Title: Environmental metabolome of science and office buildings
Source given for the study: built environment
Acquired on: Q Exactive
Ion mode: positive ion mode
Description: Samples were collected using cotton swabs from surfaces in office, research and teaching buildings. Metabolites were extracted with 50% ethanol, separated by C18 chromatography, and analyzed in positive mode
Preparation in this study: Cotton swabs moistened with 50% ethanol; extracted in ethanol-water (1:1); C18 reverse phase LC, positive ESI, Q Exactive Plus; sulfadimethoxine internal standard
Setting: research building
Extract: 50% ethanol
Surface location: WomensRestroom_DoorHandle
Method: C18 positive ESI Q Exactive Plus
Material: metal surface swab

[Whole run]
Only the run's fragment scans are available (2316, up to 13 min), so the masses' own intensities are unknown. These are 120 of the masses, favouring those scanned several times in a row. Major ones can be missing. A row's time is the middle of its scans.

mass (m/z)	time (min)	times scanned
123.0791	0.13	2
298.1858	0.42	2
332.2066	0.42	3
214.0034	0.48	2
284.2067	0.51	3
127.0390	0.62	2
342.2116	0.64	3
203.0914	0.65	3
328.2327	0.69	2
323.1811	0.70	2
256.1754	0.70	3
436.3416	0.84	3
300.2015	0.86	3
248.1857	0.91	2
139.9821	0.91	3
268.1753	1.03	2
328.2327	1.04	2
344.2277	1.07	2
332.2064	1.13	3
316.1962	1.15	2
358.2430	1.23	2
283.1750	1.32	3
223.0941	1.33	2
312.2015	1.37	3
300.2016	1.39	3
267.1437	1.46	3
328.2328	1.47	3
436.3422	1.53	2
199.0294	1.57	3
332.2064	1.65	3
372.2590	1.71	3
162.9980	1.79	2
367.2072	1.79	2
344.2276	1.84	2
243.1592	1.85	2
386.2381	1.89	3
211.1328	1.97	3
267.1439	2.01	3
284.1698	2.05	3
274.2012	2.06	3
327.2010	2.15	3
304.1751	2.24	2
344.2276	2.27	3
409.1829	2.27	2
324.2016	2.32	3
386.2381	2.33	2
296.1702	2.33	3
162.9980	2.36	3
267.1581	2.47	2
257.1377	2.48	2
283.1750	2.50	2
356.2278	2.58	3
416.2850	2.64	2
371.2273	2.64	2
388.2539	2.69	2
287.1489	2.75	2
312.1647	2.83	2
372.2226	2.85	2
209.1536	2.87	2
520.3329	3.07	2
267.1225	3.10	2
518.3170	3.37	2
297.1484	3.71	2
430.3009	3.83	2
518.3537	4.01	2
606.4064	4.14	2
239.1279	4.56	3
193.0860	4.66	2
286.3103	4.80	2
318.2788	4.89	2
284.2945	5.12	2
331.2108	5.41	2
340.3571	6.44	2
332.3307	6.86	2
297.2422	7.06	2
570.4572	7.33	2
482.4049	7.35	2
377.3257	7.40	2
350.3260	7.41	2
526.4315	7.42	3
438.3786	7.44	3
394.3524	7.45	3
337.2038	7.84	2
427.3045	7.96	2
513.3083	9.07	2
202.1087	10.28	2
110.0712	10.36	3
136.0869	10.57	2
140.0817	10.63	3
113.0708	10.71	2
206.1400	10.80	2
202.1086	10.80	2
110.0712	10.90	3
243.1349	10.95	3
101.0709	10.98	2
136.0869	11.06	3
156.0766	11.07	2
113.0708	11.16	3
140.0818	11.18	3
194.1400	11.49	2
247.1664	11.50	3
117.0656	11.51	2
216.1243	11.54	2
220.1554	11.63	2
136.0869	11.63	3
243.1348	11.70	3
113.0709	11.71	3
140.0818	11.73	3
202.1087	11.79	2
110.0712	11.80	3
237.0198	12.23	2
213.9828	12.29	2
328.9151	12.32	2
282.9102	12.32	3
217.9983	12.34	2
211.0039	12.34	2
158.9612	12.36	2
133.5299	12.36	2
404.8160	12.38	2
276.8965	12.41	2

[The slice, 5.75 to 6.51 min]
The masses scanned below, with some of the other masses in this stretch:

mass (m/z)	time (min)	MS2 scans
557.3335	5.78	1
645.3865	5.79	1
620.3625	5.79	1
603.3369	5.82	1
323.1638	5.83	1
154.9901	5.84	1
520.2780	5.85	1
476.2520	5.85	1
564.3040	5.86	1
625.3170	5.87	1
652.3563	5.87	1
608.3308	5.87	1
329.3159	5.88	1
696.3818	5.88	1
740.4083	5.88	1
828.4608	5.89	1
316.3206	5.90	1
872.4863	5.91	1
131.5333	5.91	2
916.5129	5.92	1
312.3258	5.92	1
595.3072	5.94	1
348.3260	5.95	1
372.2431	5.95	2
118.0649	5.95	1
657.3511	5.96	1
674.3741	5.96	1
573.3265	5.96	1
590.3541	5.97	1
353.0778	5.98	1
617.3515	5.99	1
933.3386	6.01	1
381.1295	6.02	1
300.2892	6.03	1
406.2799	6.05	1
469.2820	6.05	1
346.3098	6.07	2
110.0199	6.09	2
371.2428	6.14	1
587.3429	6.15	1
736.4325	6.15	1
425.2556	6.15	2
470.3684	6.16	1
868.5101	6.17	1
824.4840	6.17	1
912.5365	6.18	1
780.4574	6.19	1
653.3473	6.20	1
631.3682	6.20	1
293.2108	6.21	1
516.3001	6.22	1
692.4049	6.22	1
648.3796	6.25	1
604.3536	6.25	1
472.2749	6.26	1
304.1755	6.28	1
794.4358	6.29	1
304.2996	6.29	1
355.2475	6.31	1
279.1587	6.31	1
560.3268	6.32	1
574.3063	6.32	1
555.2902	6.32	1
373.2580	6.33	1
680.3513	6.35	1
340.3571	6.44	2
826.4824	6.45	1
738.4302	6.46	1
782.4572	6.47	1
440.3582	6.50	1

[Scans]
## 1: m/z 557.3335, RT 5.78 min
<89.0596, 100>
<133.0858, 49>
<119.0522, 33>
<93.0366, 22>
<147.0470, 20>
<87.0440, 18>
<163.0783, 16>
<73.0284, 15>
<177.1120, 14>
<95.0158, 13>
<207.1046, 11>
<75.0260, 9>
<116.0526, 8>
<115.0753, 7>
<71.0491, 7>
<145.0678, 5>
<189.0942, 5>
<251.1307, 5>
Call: Best ion formula, uncertain: C29H49O10+. This scan alone may not settle the call. Confidence 0.71.
Annotated peaks:
- 71.0491 C4H7O+
- 73.0284 C3H5O2+
- 87.0440 C4H7O2+
- 89.0596 C4H9O2+
- 115.0753 C6H11O2+

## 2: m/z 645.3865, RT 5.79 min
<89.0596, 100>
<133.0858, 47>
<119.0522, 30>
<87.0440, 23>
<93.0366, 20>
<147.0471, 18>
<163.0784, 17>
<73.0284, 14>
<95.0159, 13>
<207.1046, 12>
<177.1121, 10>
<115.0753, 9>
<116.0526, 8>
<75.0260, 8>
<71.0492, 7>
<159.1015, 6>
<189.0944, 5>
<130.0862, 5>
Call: Small ions: 159.1015 C8H15O3+, 115.0753 C6H11O2+, 89.0596 C4H9O2+, 87.0440 C4H7O2+, 73.0284 C3H5O2+, 71.0492 C4H7O+.

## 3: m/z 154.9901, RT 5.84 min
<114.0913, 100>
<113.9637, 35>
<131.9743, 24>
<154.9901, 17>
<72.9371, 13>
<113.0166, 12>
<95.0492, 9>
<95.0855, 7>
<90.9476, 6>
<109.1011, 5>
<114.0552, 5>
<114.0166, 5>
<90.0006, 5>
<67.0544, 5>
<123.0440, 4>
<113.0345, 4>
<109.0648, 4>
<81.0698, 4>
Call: Likely iron adduct ion: FeC4H7N2O+. This scan alone may not settle the call. Confidence 0.94.

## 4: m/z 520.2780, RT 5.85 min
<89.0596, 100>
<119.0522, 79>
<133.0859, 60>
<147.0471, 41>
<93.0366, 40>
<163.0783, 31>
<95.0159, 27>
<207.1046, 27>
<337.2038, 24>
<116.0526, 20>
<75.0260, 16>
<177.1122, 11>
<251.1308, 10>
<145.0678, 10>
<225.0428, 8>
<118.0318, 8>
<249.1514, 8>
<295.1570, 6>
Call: Small ions: 89.0596 C4H9O2+. Tentative formulas, best first: C21H46NO11S+ 0.09.

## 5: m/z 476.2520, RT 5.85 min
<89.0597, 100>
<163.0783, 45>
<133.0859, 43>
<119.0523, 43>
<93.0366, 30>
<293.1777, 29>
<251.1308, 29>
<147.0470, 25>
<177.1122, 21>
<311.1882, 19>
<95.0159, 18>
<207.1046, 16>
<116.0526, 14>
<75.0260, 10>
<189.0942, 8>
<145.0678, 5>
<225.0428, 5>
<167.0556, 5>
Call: Small ions: 89.0597 C4H9O2+. Tentative formulas, best first: C19H42NO10S+ 0.11.

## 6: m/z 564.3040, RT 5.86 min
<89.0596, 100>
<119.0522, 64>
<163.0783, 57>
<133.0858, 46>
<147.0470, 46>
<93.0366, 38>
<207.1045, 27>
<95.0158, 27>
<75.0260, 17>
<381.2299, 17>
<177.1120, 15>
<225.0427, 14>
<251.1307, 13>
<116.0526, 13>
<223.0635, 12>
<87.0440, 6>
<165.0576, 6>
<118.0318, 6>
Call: Small ions: 89.0596 C4H9O2+, 87.0440 C4H7O2+.

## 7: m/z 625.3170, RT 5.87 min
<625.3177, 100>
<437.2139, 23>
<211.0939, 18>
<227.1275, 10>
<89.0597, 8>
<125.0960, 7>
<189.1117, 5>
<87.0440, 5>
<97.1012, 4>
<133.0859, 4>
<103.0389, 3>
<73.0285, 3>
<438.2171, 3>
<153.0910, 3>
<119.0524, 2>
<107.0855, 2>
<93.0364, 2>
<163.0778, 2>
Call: Best ion formula, uncertain: C30H50NaO12+.
Annotated peaks:
- 73.0285 C3H5O2+
- 87.0440 C4H7O2+
- 89.0597 C4H9O2+
- 97.1012 C7H13+
- 103.0389 C4H7O3+
- 107.0855 C8H11+
- 125.0960 C8H13O+
- 153.0910 C9H13O2+
- 189.1117 C9H17O4+
- 211.0939 C9H16NaO4+
- 227.1275 C12H19O4+
- 437.2139 C21H34NaO8+
- 625.3177 C30H50NaO12+ precursor

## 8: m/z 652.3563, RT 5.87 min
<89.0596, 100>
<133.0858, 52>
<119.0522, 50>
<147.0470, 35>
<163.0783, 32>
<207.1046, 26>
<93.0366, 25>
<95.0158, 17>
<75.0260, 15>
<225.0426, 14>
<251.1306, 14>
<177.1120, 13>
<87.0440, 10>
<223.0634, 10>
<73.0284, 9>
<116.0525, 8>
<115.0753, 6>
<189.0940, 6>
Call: Small ions: 115.0753 C6H11O2+, 89.0596 C4H9O2+, 87.0440 C4H7O2+, 73.0284 C3H5O2+.

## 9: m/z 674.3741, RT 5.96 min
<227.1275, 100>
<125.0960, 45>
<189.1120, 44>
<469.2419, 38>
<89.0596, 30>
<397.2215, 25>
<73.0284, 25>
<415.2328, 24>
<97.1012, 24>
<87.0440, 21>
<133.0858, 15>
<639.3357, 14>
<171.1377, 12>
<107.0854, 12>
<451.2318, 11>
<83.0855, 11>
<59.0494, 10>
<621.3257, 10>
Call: Composition C33H56NO13+; not identified further. This ion alone may not settle the call. Confidence 0.92.
Annotated peaks:
- 59.0494 C3H7O+
- 73.0284 C3H5O2+
- 83.0855 C6H11+
- 87.0440 C4H7O2+
- 89.0596 C4H9O2+
- 97.1012 C7H13+
- 107.0854 C8H11+
- 125.0960 C8H13O+
- 171.1377 C10H19O2+
- 189.1120 C9H17O4+
- 227.1275 C12H19O4+
- 397.2215 C21H33O7+
- 415.2328 C21H35O8+
- 451.2318 C24H35O8+
- 469.2419 C24H37O9+
- 621.3257 C33H49O11+ (loss of 2 H2O + NH3)
- 639.3357 C33H51O12+ (loss of H2O + NH3)

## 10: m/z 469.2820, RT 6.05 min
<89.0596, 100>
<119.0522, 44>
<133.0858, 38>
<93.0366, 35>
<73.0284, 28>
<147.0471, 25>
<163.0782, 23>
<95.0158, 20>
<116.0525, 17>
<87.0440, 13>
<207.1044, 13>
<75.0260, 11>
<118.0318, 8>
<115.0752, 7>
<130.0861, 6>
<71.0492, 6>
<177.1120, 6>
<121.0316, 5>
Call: Small ions: 130.0861 C6H12NO2+, 115.0752 C6H11O2+, 89.0596 C4H9O2+, 87.0440 C4H7O2+, 73.0284 C3H5O2+, 71.0492 C4H7O+.

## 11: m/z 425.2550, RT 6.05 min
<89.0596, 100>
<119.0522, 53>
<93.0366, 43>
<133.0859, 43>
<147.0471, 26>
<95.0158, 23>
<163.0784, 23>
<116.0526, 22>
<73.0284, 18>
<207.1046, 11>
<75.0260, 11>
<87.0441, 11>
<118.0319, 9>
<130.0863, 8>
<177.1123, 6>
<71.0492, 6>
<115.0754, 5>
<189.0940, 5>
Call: Small ions: 130.0863 C6H12NO2+, 89.0596 C4H9O2+, 87.0441 C4H7O2+, 73.0284 C3H5O2+, 71.0492 C4H7O+.

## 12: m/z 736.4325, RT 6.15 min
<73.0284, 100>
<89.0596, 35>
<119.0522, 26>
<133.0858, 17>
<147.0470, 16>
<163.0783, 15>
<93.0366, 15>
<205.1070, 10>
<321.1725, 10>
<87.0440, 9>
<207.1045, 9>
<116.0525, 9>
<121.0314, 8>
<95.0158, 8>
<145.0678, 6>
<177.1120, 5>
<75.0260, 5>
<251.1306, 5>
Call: Small ions: 89.0596 C4H9O2+, 87.0440 C4H7O2+, 73.0284 C3H5O2+.

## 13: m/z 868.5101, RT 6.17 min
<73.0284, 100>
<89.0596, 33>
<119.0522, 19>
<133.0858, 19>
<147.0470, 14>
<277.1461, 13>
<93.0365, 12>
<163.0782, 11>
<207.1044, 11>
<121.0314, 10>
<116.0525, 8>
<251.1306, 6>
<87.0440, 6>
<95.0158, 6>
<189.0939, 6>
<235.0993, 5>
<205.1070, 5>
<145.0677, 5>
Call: Small ions: 89.0596 C4H9O2+, 87.0440 C4H7O2+, 73.0284 C3H5O2+.

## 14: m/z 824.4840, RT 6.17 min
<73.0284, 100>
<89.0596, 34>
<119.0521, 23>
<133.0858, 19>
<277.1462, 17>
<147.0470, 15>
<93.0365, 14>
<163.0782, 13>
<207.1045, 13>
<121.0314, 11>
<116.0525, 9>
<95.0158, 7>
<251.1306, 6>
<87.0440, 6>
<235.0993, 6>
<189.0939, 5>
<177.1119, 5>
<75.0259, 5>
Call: Small ions: 89.0596 C4H9O2+, 87.0440 C4H7O2+, 73.0284 C3H5O2+.

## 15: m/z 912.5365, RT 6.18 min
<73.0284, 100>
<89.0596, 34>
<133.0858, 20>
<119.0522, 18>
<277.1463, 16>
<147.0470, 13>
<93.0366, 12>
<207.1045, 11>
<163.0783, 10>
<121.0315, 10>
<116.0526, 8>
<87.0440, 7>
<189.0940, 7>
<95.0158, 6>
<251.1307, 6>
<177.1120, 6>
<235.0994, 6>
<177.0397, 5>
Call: Small ions: 89.0596 C4H9O2+, 87.0440 C4H7O2+, 73.0284 C3H5O2+.

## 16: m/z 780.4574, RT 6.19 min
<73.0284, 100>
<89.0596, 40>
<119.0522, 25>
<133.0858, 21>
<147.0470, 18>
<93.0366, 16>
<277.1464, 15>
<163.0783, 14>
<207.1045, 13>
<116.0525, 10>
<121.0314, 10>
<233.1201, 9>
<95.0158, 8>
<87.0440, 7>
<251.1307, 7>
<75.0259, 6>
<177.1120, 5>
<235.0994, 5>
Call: Small ions: 89.0596 C4H9O2+, 87.0440 C4H7O2+, 73.0284 C3H5O2+.

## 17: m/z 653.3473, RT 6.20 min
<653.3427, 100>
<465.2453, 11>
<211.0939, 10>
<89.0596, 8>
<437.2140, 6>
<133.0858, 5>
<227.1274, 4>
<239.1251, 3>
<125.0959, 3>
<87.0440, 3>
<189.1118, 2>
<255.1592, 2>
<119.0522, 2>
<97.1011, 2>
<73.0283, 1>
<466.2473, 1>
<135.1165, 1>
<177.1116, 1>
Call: Small ions: 135.1165 C10H15+, 125.0959 C8H13O+, 97.1011 C7H13+, 89.0596 C4H9O2+, 87.0440 C4H7O2+, 73.0283 C3H5O2+.

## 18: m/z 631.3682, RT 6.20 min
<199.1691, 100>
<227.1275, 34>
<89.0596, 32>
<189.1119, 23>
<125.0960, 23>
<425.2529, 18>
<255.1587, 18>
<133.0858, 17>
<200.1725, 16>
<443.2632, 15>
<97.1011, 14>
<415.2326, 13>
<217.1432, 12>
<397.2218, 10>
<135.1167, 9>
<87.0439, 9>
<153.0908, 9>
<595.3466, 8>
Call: Composition C32H55O12+; not identified further. Confidence 0.99. Likely class: Glycerolipids.
Annotated peaks:
- 87.0439 C4H7O2+
- 89.0596 C4H9O2+
- 97.1011 C7H13+
- 125.0960 C8H13O+
- 135.1167 C10H15+
- 153.0908 C9H13O2+
- 189.1119 C9H17O4+
- 199.1691 C12H23O2+
- 217.1432 C11H21O4+
- 227.1275 C12H19O4+
- 255.1587 C14H23O4+
- 397.2218 C21H33O7+
- 415.2326 C21H35O8+
- 425.2529 C23H37O7+
- 443.2632 C23H39O8+
- 595.3466 C32H51O10+ (loss of 2 H2O)

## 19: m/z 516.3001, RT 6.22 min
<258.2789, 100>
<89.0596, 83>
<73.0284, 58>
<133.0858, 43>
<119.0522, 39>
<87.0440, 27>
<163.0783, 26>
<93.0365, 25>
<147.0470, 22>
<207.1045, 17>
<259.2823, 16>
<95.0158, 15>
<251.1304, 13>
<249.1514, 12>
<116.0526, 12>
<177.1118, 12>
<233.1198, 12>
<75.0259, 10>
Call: Small ions: 89.0596 C4H9O2+, 87.0440 C4H7O2+, 73.0284 C3H5O2+. Tentative formulas, best first: C26H46NO7S+ 0.11.

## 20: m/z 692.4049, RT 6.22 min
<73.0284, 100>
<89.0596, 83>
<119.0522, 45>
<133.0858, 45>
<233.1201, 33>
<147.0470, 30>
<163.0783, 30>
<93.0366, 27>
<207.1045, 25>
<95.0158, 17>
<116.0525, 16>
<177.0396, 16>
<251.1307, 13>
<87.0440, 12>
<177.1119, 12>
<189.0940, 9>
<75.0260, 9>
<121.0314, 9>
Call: Small ions: 89.0596 C4H9O2+, 87.0440 C4H7O2+, 73.0284 C3H5O2+.

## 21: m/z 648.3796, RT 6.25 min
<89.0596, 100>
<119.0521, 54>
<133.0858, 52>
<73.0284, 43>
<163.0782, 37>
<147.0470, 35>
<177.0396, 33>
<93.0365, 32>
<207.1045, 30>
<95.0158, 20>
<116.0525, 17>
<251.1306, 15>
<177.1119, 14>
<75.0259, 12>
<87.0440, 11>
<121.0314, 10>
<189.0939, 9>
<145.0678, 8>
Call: Small ions: 89.0596 C4H9O2+, 87.0440 C4H7O2+, 73.0284 C3H5O2+.

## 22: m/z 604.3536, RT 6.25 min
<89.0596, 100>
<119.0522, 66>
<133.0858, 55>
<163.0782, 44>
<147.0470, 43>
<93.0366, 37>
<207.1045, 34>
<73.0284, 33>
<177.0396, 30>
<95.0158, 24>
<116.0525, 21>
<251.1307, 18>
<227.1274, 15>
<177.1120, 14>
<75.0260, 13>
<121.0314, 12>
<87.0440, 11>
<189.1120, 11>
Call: Small ions: 89.0596 C4H9O2+, 87.0440 C4H7O2+, 73.0284 C3H5O2+.

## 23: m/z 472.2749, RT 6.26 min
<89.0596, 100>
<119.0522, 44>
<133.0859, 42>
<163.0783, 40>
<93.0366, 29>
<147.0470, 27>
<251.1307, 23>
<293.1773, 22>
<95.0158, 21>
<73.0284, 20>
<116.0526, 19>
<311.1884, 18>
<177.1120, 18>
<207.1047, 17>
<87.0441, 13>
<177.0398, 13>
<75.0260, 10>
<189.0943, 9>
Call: Best ion formula, uncertain: C20H42NO11+. Confidence 0.60.
Annotated peaks:
- 73.0284 C3H5O2+
- 87.0441 C4H7O2+
- 89.0596 C4H9O2+
- 177.0398 C6H9O6+
- 207.1047 C15H13N+•
- 251.1307 C17H17NO+•

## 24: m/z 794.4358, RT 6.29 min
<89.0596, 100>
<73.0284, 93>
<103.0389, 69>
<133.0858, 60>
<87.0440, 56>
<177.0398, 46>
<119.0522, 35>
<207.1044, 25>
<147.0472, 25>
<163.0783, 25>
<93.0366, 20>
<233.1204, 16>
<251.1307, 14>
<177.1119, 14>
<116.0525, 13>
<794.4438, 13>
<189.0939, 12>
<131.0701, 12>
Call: Small ions: 131.0701 C6H11O3+, 103.0389 C4H7O3+, 89.0596 C4H9O2+, 87.0440 C4H7O2+, 73.0284 C3H5O2+.

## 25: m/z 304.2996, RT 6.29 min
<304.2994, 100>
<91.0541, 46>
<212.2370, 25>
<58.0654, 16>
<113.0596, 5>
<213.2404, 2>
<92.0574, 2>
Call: Composition C21H38N+; not identified further. Confidence 1.00.
Annotated peaks:
- 58.0654 C3H8N+
- 91.0541 C7H7+
- 212.2370 C14H30N+ (loss of C7H8)
- 304.2994 C21H38N+ precursor

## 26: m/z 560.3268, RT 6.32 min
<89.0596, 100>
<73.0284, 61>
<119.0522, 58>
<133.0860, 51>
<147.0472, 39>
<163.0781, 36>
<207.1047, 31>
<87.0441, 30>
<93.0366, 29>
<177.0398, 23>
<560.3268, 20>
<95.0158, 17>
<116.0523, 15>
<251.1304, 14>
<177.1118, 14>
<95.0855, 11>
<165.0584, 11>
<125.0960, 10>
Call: Small ions: 125.0960 C8H13O+, 95.0855 C7H11+, 89.0596 C4H9O2+, 87.0441 C4H7O2+, 73.0284 C3H5O2+.

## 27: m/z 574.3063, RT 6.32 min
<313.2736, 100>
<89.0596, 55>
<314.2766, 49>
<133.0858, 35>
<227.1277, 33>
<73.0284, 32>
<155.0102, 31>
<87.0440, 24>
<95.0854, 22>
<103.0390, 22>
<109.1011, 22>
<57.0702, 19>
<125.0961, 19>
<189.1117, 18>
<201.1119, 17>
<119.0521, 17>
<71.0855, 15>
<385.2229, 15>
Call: Tentatively the lipid LPI 16:0 (C25H49O12P, [M+H]+). What was isolated is the M+1 isotope of that ion. Confidence 0.54.

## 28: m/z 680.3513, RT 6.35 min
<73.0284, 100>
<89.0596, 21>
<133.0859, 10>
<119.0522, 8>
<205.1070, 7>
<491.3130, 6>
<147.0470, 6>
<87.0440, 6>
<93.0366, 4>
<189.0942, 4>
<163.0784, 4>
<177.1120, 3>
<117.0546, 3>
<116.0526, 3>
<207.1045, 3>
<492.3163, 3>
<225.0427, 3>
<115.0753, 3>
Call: Small ions: 89.0596 C4H9O2+, 87.0440 C4H7O2+, 73.0284 C3H5O2+.

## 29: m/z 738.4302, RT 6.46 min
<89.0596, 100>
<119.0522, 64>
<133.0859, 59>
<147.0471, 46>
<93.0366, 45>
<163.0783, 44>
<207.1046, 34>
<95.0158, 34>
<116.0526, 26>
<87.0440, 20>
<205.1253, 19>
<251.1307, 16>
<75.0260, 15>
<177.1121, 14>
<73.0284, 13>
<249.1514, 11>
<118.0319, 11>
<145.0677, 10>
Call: Small ions: 89.0596 C4H9O2+, 87.0440 C4H7O2+, 73.0284 C3H5O2+.

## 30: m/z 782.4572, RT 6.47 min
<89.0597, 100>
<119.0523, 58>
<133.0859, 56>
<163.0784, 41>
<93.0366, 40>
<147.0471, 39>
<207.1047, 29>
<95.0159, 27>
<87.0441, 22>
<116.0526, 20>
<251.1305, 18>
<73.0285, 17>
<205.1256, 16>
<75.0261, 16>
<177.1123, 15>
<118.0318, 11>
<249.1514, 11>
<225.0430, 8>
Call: Small ions: 89.0597 C4H9O2+, 87.0441 C4H7O2+, 73.0285 C3H5O2+.

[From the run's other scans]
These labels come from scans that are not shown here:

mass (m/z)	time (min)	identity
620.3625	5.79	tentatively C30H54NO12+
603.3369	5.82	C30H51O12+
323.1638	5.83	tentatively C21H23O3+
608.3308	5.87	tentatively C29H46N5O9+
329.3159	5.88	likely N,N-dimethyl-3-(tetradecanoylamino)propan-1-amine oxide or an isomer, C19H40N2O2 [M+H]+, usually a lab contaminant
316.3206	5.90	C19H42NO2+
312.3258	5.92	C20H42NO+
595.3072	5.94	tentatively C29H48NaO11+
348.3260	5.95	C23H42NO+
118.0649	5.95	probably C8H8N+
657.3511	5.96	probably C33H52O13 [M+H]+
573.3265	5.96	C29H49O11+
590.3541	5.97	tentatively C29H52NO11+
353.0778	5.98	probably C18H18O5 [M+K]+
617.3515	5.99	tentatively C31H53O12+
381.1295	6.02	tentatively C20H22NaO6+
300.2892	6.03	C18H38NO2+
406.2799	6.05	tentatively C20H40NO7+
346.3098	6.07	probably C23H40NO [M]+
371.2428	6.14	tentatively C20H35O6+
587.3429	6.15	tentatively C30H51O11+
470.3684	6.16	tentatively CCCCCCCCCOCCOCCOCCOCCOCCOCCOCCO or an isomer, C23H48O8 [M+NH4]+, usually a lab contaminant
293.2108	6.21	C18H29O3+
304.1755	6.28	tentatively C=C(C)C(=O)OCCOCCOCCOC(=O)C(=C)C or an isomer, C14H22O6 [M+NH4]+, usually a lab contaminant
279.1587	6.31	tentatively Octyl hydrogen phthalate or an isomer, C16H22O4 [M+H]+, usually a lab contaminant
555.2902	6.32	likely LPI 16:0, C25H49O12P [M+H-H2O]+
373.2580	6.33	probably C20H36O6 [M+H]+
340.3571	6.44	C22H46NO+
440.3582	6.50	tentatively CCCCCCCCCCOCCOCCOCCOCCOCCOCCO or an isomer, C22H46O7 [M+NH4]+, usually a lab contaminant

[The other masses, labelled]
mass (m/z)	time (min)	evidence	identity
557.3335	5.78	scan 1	tentatively C29H49O10+
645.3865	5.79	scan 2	unlabelled
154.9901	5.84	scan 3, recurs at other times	probably an iron adduct ion (perhaps background, or a peak's tail)
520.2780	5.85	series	probably an ethoxylated polymer, one of a series with steps of C2H4O
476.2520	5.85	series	probably an ethoxylated polymer, one of a series with steps of C2H4O
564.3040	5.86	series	probably an ethoxylated polymer, one of a series with steps of C2H4O
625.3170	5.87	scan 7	tentatively C30H50NaO12+
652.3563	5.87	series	probably an ethoxylated polymer, one of a series with steps of C2H4O
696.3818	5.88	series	probably an ethoxylated polymer, one of a series with steps of C2H4O
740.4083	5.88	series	probably an ethoxylated polymer, one of a series with steps of C2H4O
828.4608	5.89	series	probably an ethoxylated polymer, one of a series with steps of C2H4O
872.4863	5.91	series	probably an ethoxylated polymer, one of a series with steps of C2H4O
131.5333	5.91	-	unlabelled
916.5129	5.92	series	probably an ethoxylated polymer, one of a series with steps of C2H4O
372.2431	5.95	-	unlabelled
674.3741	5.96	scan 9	probably C33H56NO13+
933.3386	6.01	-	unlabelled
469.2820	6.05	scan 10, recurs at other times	unlabelled (perhaps background, or a peak's tail)
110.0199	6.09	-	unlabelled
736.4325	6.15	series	probably an ethoxylated polymer, one of a series with steps of C2H4O
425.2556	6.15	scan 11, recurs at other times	unlabelled (perhaps background, or a peak's tail)
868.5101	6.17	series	probably an ethoxylated polymer, one of a series with steps of C2H4O
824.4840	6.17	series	probably an ethoxylated polymer, one of a series with steps of C2H4O
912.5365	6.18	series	probably an ethoxylated polymer, one of a series with steps of C2H4O
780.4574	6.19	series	probably an ethoxylated polymer, one of a series with steps of C2H4O
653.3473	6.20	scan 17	unlabelled
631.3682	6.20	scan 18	C32H55O12+
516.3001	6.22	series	probably an ethoxylated polymer, one of a series with steps of C2H4O
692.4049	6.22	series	probably an ethoxylated polymer, one of a series with steps of C2H4O
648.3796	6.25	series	probably an ethoxylated polymer, one of a series with steps of C2H4O
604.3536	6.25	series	probably an ethoxylated polymer, one of a series with steps of C2H4O
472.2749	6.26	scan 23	tentatively C20H42NO11+, in a PEG-type series, so probably a contaminant
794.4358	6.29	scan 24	unlabelled
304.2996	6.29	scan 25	C21H38N+
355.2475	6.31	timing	probably [M+H-H2O]+ of the molecule that gives 373.2580 (C20H36O6)
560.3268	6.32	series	probably an ethoxylated polymer, one of a series with steps of C2H4O
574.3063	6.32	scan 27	perhaps an isotope peak of C25H50O12P+
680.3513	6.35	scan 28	unlabelled
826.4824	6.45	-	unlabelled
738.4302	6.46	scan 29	unlabelled
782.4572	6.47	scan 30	unlabelled

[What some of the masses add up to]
- At 6.33 min, 2 masses probably come from one molecule, C20H36O6: 373.2580 [M+H]+ and 355.2475 [M+H-H2O]+.